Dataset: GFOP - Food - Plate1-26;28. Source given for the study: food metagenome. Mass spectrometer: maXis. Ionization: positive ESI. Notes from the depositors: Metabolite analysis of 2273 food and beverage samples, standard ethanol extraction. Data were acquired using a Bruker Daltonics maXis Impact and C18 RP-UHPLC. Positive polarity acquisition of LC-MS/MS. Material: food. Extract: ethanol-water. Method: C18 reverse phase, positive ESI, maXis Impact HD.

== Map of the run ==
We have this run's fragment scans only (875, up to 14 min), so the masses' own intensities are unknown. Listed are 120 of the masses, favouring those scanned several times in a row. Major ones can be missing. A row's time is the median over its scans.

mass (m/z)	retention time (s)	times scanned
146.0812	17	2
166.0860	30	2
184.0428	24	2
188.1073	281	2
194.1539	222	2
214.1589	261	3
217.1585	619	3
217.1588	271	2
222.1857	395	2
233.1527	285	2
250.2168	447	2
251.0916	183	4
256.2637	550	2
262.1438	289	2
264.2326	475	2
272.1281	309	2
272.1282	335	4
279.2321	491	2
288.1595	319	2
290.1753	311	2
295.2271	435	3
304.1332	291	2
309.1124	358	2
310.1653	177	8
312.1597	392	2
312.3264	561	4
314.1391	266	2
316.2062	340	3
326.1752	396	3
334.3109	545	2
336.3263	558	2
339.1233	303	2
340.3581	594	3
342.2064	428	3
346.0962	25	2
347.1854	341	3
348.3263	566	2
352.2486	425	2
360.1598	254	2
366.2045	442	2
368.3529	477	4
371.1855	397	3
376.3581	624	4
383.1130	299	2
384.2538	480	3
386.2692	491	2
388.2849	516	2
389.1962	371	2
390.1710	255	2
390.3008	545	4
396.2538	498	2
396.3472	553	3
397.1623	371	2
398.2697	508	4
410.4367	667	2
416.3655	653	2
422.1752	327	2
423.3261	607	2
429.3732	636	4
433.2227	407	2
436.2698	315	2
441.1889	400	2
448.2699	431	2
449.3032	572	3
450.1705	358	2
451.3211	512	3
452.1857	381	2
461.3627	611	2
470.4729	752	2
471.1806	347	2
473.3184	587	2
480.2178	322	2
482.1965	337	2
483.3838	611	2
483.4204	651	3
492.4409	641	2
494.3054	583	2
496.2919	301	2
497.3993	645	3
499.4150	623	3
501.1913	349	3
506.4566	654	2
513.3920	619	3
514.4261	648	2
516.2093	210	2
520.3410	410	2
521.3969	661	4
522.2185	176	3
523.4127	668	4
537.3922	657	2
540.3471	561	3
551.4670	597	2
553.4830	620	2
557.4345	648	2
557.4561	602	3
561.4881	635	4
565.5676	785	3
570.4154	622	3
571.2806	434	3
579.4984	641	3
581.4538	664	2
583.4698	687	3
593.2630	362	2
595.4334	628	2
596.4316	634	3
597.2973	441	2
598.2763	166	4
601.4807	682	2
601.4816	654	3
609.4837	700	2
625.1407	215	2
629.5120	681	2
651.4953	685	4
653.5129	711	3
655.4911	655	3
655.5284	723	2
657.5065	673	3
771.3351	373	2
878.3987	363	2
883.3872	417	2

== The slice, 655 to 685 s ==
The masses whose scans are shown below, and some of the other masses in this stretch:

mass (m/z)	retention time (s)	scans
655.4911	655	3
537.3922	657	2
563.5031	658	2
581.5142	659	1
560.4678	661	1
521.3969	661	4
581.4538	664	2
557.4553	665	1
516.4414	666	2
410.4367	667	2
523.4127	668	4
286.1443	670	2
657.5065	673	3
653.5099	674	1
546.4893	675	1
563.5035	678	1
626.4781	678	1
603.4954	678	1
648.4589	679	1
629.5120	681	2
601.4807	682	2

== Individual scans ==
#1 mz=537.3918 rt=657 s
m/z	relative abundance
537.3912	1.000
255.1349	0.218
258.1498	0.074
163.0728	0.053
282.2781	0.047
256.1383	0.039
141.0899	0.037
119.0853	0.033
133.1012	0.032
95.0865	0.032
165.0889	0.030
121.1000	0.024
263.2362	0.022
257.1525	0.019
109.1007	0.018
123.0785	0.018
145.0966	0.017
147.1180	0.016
C33H54NaO4+; most likely C33H54O4 as [M+Na]+. No structure assigned.
Peak formulas, by exact mass: 95.0865 C7H11+; 109.1007 C8H13+; 119.0853 C9H11+; 123.0785 C6H12NaO+; 133.1012 C10H13+; 163.0728 C8H12NaO2+; 165.0889 C8H14NaO2+; 255.1349 C15H20NaO2+; 263.2362 C18H31O+; 537.3912 C33H54NaO4+ (precursor)

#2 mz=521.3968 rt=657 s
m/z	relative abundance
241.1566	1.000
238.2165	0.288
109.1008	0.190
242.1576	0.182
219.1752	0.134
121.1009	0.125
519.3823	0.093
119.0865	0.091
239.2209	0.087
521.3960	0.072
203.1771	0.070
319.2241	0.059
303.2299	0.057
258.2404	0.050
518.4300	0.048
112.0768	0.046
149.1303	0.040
By mass alone: 121.1009 C9H13+, 109.1008 C8H13+.

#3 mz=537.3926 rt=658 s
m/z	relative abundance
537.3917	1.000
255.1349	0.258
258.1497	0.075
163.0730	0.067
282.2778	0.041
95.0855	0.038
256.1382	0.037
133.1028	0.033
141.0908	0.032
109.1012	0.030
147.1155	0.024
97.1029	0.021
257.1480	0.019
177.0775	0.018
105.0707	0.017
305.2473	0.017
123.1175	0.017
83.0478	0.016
C33H54NaO4+; most likely C33H54O4 as [M+Na]+. No structure assigned.
Peak formulas, by exact mass: 95.0855 C7H11+; 105.0707 C8H9+; 109.1012 C8H13+; 123.1175 C9H15+; 141.0908 C8H13O2+; 163.0730 C8H12NaO2+; 255.1349 C15H20NaO2+; 305.2473 C20H33O2+; 537.3917 C33H54NaO4+ (precursor)

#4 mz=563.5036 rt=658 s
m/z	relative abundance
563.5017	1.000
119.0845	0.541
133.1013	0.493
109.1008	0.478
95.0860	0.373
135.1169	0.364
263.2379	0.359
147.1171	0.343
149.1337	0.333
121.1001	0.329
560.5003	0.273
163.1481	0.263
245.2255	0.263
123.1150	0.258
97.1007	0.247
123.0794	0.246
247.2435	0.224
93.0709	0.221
Best ion formula, uncertain: C36H67O4+.
Peak formulas, by exact mass: 95.0860 C7H11+; 97.1007 C7H13+; 109.1008 C8H13+; 119.0845 C9H11+; 121.1001 C9H13+; 133.1013 C10H13+; 135.1169 C10H15+; 147.1171 C11H15+; 163.1481 C12H19+; 245.2255 C18H29+; 563.5017 C36H67O4+ (precursor)

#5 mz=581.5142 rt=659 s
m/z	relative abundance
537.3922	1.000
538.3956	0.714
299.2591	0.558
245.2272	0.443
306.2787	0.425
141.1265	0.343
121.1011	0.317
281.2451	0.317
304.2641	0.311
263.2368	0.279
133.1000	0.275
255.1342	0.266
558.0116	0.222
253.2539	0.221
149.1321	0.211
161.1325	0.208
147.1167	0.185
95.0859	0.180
Best ion formula, uncertain: C36H69O5+.

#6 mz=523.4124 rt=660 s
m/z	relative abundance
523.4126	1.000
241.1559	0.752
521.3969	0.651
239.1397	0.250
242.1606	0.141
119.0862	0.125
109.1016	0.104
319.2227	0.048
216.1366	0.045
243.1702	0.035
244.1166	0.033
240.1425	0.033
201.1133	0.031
C33H56NaO3+; most likely C33H56O3 as [M+Na]+. No structure assigned.
Peak formulas, by exact mass: 109.1016 C8H13+; 119.0862 C9H11+; 239.1397 C15H20NaO+; 241.1559 C15H22NaO+; 523.4126 C33H56NaO3+ (precursor)

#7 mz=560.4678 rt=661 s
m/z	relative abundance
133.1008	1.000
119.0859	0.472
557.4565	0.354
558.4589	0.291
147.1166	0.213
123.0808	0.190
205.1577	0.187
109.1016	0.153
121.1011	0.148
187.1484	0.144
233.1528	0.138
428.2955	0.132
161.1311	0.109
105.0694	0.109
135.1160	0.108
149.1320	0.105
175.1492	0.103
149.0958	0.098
Best ion formula, uncertain: C35H62NO4+.
Peak formulas, by exact mass: 105.0694 C8H9+; 109.1016 C8H13+; 119.0859 C9H11+; 121.1011 C9H13+; 123.0808 C8H11O+; 133.1008 C10H13+; 135.1160 C10H15+; 147.1166 C11H15+; 149.0958 C10H13O+; 149.1320 C11H17+; 187.1484 C14H19+; 205.1577 C14H21O+; 233.1528 C15H21O2+

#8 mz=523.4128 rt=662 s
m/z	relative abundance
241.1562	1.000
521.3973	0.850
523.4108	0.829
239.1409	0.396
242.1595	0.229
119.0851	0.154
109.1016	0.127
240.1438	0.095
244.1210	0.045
C33H56NaO3+; most likely C33H56O3 as [M+Na]+. No structure assigned.
Peak formulas, by exact mass: 109.1016 C8H13+; 119.0851 C9H11+; 239.1409 C15H20NaO+; 241.1562 C15H22NaO+; 523.4108 C33H56NaO3+ (precursor)

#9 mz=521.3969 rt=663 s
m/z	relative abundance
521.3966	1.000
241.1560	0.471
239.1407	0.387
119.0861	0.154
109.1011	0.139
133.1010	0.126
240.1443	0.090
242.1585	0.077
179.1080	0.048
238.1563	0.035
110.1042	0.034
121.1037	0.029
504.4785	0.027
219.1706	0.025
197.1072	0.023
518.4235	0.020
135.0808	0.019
Best ion formula, uncertain: C33H54NaO3+.
Peak formulas, by exact mass: 109.1011 C8H13+; 119.0861 C9H11+; 133.1010 C10H13+; 135.0808 C9H11O+; 239.1407 C15H20NaO+; 241.1560 C15H22NaO+; 521.3966 C33H54NaO3+ (precursor)

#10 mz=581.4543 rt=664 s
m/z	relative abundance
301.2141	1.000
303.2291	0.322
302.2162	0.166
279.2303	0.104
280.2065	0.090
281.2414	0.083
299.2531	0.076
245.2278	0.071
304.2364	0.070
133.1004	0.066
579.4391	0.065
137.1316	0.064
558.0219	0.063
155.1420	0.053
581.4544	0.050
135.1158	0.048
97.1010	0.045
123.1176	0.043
Best ion formula, uncertain: C36H62NaO4+. This ion alone may not settle the call.
Peak formulas, by exact mass: 97.1010 C7H13+; 123.1176 C9H15+; 133.1004 C10H13+; 135.1158 C10H15+; 137.1316 C10H17+; 279.2303 C16H32NaO2+; 301.2141 C18H30NaO2+; 303.2291 C18H32NaO2+; 581.4544 C36H62NaO4+ (precursor)

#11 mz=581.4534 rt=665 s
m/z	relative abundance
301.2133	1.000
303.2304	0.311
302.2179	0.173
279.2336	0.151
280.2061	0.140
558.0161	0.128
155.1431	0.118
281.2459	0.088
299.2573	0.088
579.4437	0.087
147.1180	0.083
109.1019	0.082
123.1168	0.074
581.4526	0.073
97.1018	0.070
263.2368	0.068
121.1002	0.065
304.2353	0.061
Best ion formula, uncertain: C36H62NaO4+. This spectrum alone may not be enough to confirm it.
Peak formulas, by exact mass: 97.1018 C7H13+; 109.1019 C8H13+; 121.1002 C9H13+; 123.1168 C9H15+; 155.1431 C10H19O+; 263.2368 C18H31O+; 281.2459 C16H34NaO2+; 299.2573 C18H35O3+; 301.2133 C18H30NaO2+; 303.2304 C18H32NaO2+; 581.4526 C36H62NaO4+ (precursor)
Structure candidates for C36H62O4 [M+Na]+, most likely first: 0.10 FAHFA 18:2/18:2, CCCCCC=CCC=CCCCCCCCC(=O)OC(C=CCC=CCCCCC)CCCCCCC(=O)O; 0.05 CCCCCC=CCC=CCCCCCCCC(=O)OC(C=CC=CCCCCCCCC(=O)O)CCCCC; 0.85 other

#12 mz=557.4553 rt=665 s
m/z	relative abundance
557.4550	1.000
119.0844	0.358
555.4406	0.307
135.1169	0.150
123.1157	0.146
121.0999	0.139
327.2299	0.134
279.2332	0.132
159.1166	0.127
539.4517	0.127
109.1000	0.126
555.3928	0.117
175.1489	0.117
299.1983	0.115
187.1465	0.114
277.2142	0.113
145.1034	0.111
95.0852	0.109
By mass alone: 159.1166 C12H15+, 135.1169 C10H15+, 95.0852 C7H11+.

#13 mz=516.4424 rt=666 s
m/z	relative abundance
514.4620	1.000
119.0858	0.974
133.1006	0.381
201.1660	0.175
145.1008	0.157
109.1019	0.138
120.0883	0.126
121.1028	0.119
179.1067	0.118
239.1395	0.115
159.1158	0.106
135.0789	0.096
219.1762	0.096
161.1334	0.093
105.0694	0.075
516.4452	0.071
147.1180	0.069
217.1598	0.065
By mass alone: 145.1008 C11H13+, 133.1006 C10H13+, 119.0858 C9H11+, 105.0694 C8H9+.

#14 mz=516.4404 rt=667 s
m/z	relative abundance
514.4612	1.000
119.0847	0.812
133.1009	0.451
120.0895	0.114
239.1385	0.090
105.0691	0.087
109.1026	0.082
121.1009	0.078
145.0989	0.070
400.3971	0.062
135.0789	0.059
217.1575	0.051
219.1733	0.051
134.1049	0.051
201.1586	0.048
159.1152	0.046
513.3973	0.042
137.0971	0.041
By mass alone: 133.1009 C10H13+, 121.1009 C9H13+.

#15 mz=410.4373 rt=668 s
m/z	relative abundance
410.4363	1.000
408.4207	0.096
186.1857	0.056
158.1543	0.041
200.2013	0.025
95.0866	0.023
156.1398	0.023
Best ion formula, uncertain: C27H56NO+. A better scan would help confirm this.

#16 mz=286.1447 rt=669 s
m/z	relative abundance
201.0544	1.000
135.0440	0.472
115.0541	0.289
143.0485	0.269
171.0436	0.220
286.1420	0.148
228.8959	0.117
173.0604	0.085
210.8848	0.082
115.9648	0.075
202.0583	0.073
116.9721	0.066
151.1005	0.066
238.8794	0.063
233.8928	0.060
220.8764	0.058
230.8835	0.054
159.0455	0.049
The ion is C17H20NO3+. Likely class: Benzodioxoles.
Peak formulas, by exact mass: 115.0541 C9H7+; 135.0440 C8H7O2+; 143.0485 C10H7O+; 171.0436 C11H7O2+; 173.0604 C11H9O2+; 201.0544 C12H9O3+; 286.1420 C17H20NO3+ (precursor)

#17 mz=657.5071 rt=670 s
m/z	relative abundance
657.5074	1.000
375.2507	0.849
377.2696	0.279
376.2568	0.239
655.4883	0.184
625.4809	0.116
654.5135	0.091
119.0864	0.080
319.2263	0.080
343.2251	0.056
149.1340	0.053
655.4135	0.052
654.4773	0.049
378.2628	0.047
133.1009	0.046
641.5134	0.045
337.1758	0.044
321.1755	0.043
Best ion formula, uncertain: C39H70NaO6+.
Peak formulas, by exact mass: 119.0864 C9H11+; 133.1009 C10H13+; 319.2263 C20H31O3+; 343.2251 C20H32NaO3+; 375.2507 C21H36NaO4+; 377.2696 C23H37O4+; 625.4809 C38H66NaO5+; 657.5074 C39H70NaO6+ (precursor)

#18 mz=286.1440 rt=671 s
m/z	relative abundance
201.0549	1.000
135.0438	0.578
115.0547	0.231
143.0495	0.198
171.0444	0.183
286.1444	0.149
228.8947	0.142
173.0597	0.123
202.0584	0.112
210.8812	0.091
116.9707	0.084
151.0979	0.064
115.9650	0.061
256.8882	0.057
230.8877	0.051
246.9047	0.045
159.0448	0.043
The ion is C17H20NO3+.
Peak formulas, by exact mass: 115.0547 C9H7+; 135.0438 C8H7O2+; 143.0495 C10H7O+; 159.0448 C10H7O2+; 171.0444 C11H7O2+; 173.0597 C11H9O2+; 201.0549 C12H9O3+; 286.1444 C17H20NO3+ (precursor)

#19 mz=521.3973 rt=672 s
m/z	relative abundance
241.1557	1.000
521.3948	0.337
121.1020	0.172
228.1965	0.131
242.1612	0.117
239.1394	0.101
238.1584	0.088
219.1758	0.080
Best ion formula, uncertain: C33H54NaO3+.
Peak formulas, by exact mass: 121.1020 C9H13+; 241.1557 C15H22NaO+; 521.3948 C33H54NaO3+ (precursor)

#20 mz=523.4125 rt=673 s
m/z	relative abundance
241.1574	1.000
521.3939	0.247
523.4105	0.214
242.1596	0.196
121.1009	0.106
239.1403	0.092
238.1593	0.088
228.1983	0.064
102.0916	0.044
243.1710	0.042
C33H56NaO3+; most likely C33H56O3 as [M+Na]+. No structure assigned.

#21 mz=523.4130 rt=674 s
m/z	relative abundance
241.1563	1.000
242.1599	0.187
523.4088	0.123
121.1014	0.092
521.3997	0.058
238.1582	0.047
C33H56NaO3+; most likely C33H56O3 as [M+Na]+. No structure assigned.
Peak formulas, by exact mass: 121.1014 C9H13+; 241.1563 C15H22NaO+; 523.4088 C33H56NaO3+ (precursor)

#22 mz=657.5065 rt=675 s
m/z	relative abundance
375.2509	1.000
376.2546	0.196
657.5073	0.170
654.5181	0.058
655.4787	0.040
Best ion formula, uncertain: C39H70NaO6+.
Peak formulas, by exact mass: 375.2509 C21H36NaO4+; 657.5073 C39H70NaO6+ (precursor)

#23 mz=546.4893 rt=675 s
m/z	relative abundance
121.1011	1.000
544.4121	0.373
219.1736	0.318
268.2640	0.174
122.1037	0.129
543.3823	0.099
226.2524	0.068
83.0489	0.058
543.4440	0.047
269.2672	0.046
Tentatively CCCCCCCCCCCCCCCCCCCCCCCCCCC(=O)NCCc1ccc(O)c(O)c1 or a related isomer (C35H63NO3, [M+H]+). A better scan would help confirm this.
Peak formulas, by exact mass: 83.0489 C5H7O+; 121.1011 C9H13+; 219.1736 C15H23O+; 226.2524 C15H32N+; 268.2640 C17H34NO+

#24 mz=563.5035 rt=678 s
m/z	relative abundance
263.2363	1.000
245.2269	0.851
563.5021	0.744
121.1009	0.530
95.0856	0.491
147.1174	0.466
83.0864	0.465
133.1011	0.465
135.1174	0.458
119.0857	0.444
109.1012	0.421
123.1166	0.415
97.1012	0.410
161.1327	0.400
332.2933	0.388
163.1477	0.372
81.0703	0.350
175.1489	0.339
The ion is C36H67O4+.
Peak formulas, by exact mass: 81.0703 C6H9+; 83.0864 C6H11+; 95.0856 C7H11+; 97.1012 C7H13+; 109.1012 C8H13+; 119.0857 C9H11+; 121.1009 C9H13+; 123.1166 C9H15+; 133.1011 C10H13+; 135.1174 C10H15+; 147.1174 C11H15+; 161.1327 C12H17+; 163.1477 C12H19+; 175.1489 C13H19+; 245.2269 C18H29+; 263.2363 C18H31O+; 563.5021 C36H67O4+ (precursor)

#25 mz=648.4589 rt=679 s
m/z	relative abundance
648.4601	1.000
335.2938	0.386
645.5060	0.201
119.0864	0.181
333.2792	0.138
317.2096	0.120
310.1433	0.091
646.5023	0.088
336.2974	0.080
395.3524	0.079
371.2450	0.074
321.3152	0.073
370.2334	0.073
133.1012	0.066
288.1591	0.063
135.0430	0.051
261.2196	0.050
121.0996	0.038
By mass alone: 133.1012 C10H13+.

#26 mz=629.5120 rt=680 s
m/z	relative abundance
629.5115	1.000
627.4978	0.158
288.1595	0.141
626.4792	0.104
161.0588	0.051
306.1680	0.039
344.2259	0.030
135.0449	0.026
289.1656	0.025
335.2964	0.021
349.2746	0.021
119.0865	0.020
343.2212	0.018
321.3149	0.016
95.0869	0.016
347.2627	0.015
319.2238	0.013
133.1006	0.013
By mass alone: 133.1006 C10H13+.

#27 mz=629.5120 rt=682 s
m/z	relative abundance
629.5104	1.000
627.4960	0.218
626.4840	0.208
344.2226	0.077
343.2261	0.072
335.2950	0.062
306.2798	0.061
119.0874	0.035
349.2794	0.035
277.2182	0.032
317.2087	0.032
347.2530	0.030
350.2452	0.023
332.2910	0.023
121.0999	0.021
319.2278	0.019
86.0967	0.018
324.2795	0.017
Best ion formula, uncertain: C38H70NaO5+. This ion alone may not settle the call.

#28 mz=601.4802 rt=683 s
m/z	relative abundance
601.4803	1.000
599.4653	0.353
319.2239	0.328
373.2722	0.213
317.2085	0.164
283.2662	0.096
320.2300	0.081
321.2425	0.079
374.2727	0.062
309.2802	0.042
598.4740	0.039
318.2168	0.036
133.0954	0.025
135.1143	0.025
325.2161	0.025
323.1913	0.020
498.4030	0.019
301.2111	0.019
Best ion formula, uncertain: C36H66NaO5+.
Peak formulas, by exact mass: 317.2085 C18H30NaO3+; 319.2239 C18H32NaO3+; 321.2425 C20H33O3+; 373.2722 C22H38NaO3+; 601.4803 C36H66NaO5+ (precursor)

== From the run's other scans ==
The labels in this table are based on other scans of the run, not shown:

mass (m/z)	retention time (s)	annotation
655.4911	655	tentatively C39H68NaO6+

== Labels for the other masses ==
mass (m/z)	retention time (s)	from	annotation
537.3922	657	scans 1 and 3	probably C33H54O4 [M+Na]+
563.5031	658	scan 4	tentatively C36H67O4+
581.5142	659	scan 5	tentatively C36H69O5+
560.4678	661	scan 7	tentatively C35H62NO4+
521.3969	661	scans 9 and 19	tentatively C33H54NaO3+
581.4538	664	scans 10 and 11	tentatively C36H62NaO4+
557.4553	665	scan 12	not assigned
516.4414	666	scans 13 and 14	not assigned
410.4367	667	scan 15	tentatively C27H56NO+
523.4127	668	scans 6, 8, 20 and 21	probably C33H56O3 [M+Na]+
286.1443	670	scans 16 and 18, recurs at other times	C17H20NO3+ (perhaps background, or a peak's tail)
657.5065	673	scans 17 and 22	tentatively C39H70NaO6+
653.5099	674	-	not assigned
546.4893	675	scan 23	tentatively CCCCCCCCCCCCCCCCCCCCCCCCCCC(=O)NCCc1ccc(O)c(O)c1 or an isomer, C35H63NO3 [M+H]+
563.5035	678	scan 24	C36H67O4+
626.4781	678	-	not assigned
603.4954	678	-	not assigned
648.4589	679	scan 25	not assigned
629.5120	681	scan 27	tentatively C38H70NaO5+
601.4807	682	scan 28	tentatively C36H66NaO5+